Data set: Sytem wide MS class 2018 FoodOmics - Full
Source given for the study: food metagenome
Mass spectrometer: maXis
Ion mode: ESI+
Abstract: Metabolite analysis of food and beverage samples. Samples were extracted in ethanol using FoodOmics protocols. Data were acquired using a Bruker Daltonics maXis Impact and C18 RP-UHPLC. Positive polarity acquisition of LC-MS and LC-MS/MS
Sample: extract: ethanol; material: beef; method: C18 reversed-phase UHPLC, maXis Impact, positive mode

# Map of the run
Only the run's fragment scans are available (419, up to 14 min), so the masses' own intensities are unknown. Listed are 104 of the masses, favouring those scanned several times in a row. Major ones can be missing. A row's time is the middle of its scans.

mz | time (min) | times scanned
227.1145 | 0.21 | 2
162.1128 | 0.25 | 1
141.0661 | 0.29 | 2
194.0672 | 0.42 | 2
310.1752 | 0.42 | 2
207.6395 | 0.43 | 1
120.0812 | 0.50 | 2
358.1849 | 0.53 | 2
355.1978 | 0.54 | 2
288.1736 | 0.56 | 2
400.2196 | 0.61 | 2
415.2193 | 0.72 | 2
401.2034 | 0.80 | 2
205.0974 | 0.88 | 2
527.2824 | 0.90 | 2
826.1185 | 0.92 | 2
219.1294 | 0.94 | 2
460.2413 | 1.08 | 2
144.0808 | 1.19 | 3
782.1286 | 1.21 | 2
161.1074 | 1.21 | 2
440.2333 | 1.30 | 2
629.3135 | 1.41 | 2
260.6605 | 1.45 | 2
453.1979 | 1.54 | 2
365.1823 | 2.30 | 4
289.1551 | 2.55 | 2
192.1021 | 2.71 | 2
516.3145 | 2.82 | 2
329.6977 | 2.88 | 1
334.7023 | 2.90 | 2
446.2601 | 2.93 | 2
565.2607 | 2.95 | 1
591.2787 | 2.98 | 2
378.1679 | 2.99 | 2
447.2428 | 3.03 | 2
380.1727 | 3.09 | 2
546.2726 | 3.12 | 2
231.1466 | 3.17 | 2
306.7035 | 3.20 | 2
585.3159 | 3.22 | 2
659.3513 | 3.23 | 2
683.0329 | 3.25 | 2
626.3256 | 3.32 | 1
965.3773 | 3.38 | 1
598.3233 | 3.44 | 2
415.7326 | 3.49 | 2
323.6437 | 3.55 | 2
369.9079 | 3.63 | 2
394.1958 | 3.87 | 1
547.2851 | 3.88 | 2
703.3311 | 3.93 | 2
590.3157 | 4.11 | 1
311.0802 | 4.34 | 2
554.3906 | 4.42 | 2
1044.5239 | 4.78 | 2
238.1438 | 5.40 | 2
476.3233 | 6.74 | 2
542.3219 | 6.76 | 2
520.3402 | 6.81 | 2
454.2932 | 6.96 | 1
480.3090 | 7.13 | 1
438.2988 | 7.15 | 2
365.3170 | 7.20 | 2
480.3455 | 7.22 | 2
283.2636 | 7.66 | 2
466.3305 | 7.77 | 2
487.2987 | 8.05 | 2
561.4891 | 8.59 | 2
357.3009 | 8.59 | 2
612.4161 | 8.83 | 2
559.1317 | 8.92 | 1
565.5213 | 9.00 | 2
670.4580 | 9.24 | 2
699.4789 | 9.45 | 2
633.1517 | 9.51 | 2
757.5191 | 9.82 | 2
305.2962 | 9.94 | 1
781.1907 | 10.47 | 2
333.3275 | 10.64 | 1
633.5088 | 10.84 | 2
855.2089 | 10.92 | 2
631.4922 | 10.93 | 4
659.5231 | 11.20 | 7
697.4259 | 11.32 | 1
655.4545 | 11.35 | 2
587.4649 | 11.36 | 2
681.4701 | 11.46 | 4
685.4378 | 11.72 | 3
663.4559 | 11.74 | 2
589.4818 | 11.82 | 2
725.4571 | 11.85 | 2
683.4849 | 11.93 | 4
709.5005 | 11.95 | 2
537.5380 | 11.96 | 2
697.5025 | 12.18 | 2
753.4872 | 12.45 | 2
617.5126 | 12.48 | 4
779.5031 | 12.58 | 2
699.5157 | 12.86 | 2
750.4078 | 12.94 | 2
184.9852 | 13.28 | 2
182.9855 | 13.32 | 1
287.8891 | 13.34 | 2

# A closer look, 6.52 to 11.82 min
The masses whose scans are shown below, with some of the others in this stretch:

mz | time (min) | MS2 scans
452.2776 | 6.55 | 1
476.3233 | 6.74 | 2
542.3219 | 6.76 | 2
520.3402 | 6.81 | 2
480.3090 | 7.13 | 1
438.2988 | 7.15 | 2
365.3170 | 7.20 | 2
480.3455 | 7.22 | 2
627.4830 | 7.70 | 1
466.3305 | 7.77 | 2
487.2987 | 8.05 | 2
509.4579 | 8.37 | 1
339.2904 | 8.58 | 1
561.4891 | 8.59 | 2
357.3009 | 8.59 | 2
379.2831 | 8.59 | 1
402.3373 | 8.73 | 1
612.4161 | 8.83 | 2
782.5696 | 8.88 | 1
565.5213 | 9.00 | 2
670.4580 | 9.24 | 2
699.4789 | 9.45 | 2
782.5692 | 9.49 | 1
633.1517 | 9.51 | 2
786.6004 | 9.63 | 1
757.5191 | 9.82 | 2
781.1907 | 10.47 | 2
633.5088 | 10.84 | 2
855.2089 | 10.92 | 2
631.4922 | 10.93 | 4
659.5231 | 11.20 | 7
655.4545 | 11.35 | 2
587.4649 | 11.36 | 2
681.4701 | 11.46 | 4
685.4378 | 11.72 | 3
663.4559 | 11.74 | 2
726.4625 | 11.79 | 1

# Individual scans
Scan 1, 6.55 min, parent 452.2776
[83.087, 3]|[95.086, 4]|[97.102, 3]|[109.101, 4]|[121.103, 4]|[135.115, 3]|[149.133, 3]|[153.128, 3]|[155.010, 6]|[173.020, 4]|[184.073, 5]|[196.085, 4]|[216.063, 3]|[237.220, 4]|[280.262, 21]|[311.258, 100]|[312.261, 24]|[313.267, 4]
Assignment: The ion is C21H43NO7P+. (p = 1.00). Likely class: Glycerophospholipids.
Annotated peaks: m/z 311.258 C19H35O3+ | m/z 184.073 C5H15NO4P+ | m/z 155.010 C3H8O5P+ | m/z 109.101 C8H13+ | m/z 95.086 C7H11+

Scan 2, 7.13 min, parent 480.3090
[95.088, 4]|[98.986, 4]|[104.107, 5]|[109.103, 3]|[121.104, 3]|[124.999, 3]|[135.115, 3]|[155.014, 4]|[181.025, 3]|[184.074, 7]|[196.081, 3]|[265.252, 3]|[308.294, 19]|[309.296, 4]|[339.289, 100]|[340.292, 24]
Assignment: The ion is C23H47NO7P+. (p = 1.00). Likely class: Glycerophospholipids.
Annotated peaks: m/z 339.289 C21H39O3+ | m/z 184.074 C5H15NO4P+ | m/z 104.107 C5H14NO+

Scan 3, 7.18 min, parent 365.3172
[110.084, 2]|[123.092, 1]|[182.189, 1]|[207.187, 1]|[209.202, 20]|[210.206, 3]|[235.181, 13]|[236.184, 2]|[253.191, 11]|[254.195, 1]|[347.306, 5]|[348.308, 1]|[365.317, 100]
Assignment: The ion is C22H41N2O2+. (p = 0.97).
Annotated peaks: m/z 365.317 C22H41N2O2+ precursor | m/z 347.306 C22H39N2O+ (loss of H2O) | m/z 253.191 C14H25N2O2+ | m/z 235.181 C14H23N2O+ | m/z 209.202 C13H25N2+ | m/z 207.187 C13H23N2+

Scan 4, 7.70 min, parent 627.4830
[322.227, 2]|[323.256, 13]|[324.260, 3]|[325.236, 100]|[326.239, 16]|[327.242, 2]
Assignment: The ion is C34H68NaO8+. (p = 0.99). Likely class: Glycerolipids.
Annotated peaks: m/z 325.236 C17H34NaO4+ | m/z 323.256 C18H36NaO3+

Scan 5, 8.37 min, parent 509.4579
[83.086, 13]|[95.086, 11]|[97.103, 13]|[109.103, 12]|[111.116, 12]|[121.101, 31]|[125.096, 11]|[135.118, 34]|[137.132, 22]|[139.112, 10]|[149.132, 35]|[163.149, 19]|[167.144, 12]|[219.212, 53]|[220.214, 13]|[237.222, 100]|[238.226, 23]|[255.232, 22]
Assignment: The ion is C32H61O4+. (p = 1.00). Likely class: Fatty Acyls.
Annotated peaks: m/z 255.232 C16H31O2+ | m/z 237.222 C16H29O+ | m/z 219.212 C16H27+ | m/z 167.144 C11H19O+ | m/z 163.149 C12H19+ | m/z 139.112 C9H15O+ | m/z 137.132 C10H17+ | m/z 135.118 C10H15+ | m/z 125.096 C8H13O+ | m/z 121.101 C9H13+ | m/z 111.116 C8H15+ | m/z 109.103 C8H13+ | m/z 95.086 C7H11+ | m/z 83.086 C6H11+

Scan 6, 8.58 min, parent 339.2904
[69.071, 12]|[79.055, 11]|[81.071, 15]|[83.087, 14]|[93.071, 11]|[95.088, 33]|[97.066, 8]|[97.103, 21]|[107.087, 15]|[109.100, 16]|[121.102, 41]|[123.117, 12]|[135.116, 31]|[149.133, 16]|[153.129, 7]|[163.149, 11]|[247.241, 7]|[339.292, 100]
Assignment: The ion is C21H39O3+. (p = 0.98). Likely class: Glycerolipids. This scan alone may not settle the call.
Annotated peaks: m/z 339.292 C21H39O3+ precursor | m/z 163.149 C12H19+ | m/z 153.129 C10H17O+ | m/z 149.133 C11H17+ | m/z 135.116 C10H15+ | m/z 123.117 C9H15+ | m/z 121.102 C9H13+ | m/z 107.087 C8H11+ | m/z 97.066 C6H9O+ | m/z 93.071 C7H9+ | m/z 83.087 C6H11+ | m/z 79.055 C6H7+

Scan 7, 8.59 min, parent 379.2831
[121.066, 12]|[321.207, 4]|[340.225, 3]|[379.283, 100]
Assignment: Lipid MG 18:1 (C21H40O4, [M+Na]+); chains and positions are not fixed. Another ion of the same compound would help confirm this. (p = 0.91).
Annotated peaks: m/z 379.283 C21H40NaO4+ precursor | m/z 121.066 C8H9O+

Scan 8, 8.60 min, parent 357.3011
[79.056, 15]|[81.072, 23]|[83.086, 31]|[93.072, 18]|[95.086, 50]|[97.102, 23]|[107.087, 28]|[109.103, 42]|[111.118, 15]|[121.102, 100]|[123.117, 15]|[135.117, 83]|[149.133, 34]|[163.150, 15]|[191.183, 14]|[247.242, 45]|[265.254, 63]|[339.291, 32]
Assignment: Comes out with scan 7, and together they fit one molecule, C21H40O4, as [M+Na]+ there and [M+H]+ here. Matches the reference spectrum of MG 18:1: C21H40O4, ion [M+H]+. The chain is known only by its carbons and double bonds.
Annotated peaks: m/z 339.291 C21H39O3+ (loss of H2O) | m/z 265.254 C18H33O+ (loss of C3H8O3) | m/z 149.133 C11H17+ | m/z 135.117 C10H15+ | m/z 123.117 C9H15+ | m/z 121.102 C9H13+ | m/z 111.118 C8H15+ | m/z 107.087 C8H11+ | m/z 97.102 C7H13+ | m/z 95.086 C7H11+ | m/z 83.086 C6H11+

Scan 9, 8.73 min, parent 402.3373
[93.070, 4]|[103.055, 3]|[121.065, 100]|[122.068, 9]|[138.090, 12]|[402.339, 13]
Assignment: The ion is C26H44NO2+. (p = 1.00). Likely class: Phenols.
Annotated peaks: m/z 402.339 C26H44NO2+ precursor | m/z 121.065 C8H9O+

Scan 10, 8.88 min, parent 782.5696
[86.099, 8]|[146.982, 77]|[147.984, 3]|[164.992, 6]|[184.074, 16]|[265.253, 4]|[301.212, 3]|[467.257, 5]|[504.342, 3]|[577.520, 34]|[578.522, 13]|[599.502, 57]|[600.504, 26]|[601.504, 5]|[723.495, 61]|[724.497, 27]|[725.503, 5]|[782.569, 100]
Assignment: Ion C42H82NNaO8P+, likely [M+Na]+ of C42H82NO8P; structure open. (p = 0.96). Likely class: Glycerophospholipids.
Annotated peaks: m/z 782.569 C42H82NNaO8P+ precursor | m/z 723.495 C39H73NaO8P+ (loss of C3H9N) | m/z 599.502 C37H68NaO4+ | m/z 265.253 C18H33O+ | m/z 146.982 C2H5NaO4P+

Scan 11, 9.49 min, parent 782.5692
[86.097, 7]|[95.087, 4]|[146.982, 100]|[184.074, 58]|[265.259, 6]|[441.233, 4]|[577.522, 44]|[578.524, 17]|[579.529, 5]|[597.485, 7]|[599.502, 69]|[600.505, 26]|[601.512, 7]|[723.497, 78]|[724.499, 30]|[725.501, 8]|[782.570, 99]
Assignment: Ion C42H82NNaO8P+, likely [M+Na]+ of C42H82NO8P; structure open. (p = 0.96).
Annotated peaks: m/z 782.570 C42H82NNaO8P+ precursor | m/z 723.497 C39H73NaO8P+ (loss of C3H9N) | m/z 599.502 C37H68NaO4+ | m/z 577.522 C37H69O4+ | m/z 146.982 C2H5NaO4P+ | m/z 86.097 C5H12N+

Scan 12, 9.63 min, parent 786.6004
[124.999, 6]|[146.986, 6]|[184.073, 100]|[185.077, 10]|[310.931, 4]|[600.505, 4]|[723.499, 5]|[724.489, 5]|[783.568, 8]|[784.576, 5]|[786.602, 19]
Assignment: The ion is C44H85NO8P+. (p = 0.94). Likely class: Glycerophospholipids. This scan alone may not settle the call.
Annotated peaks: m/z 786.602 C44H85NO8P+ precursor | m/z 184.073 C5H15NO4P+

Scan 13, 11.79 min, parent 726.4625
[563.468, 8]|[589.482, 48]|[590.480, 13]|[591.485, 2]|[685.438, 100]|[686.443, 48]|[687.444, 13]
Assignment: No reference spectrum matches. Candidate ion formulas, none certain: C39H70NO7P2+ 0.28.

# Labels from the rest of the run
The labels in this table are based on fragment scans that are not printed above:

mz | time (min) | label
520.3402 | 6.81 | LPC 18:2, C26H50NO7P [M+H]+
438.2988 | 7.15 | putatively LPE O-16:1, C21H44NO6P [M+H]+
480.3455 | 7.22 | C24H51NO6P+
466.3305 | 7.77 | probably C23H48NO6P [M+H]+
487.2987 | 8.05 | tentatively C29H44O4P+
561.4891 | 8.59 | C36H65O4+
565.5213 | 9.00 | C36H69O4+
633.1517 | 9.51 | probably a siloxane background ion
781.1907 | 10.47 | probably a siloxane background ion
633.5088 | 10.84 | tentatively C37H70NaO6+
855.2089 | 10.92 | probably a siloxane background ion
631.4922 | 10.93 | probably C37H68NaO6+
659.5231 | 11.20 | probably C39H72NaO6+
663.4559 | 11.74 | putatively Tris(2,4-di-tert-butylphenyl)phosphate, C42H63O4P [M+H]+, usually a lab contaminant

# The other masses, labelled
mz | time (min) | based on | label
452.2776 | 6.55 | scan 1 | C21H43NO7P+
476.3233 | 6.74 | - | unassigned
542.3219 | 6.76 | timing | probably [M+Na]+ of the molecule that gives 520.3402 (LPC 18:2)
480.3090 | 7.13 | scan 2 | C23H47NO7P+
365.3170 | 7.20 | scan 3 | C22H41N2O2+
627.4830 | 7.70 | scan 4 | C34H68NaO8+
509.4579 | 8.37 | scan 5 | C32H61O4+
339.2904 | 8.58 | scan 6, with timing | probably [M+H-H2O]+ of the molecule that gives 357.3009 (putatively MG 18:1)
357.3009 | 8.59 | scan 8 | putatively MG 18:1, C21H40O4 [M+H]+
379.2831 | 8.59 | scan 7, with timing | probably [M+Na]+ of the molecule that gives 357.3009 (putatively MG 18:1)
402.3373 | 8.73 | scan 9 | C26H44NO2+
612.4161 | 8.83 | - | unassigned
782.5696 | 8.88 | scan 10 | probably C42H82NO8P [M+Na]+
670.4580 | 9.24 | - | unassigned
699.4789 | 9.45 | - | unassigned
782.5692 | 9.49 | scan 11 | probably C42H82NO8P [M+Na]+
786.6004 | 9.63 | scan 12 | probably C44H85NO8P+
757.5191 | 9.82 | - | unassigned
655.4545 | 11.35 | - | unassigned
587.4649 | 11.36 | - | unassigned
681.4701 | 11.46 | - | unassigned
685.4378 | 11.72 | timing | probably [M+Na]+ of the molecule that gives 663.4559 (putatively Tris(2,4-di-tert-butylphenyl)phosphate), usually a lab contaminant
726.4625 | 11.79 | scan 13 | unassigned

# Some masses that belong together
- At 6.81 min, 2 masses probably come from one molecule, LPC 18:2 (C26H50NO7P): 520.3402 [M+H]+ and 542.3219 [M+Na]+.
- At 8.59 min, 3 masses probably come from one molecule, putatively MG 18:1 (C21H40O4): 357.3009 [M+H]+, 379.2831 [M+Na]+ and 339.2904 [M+H-H2O]+.
- At 11.74 min, 2 masses probably come from one molecule, putatively Tris(2,4-di-tert-butylphenyl)phosphate (C42H63O4P), usually a lab contaminant: 663.4559 [M+H]+ and 685.4378 [M+Na]+.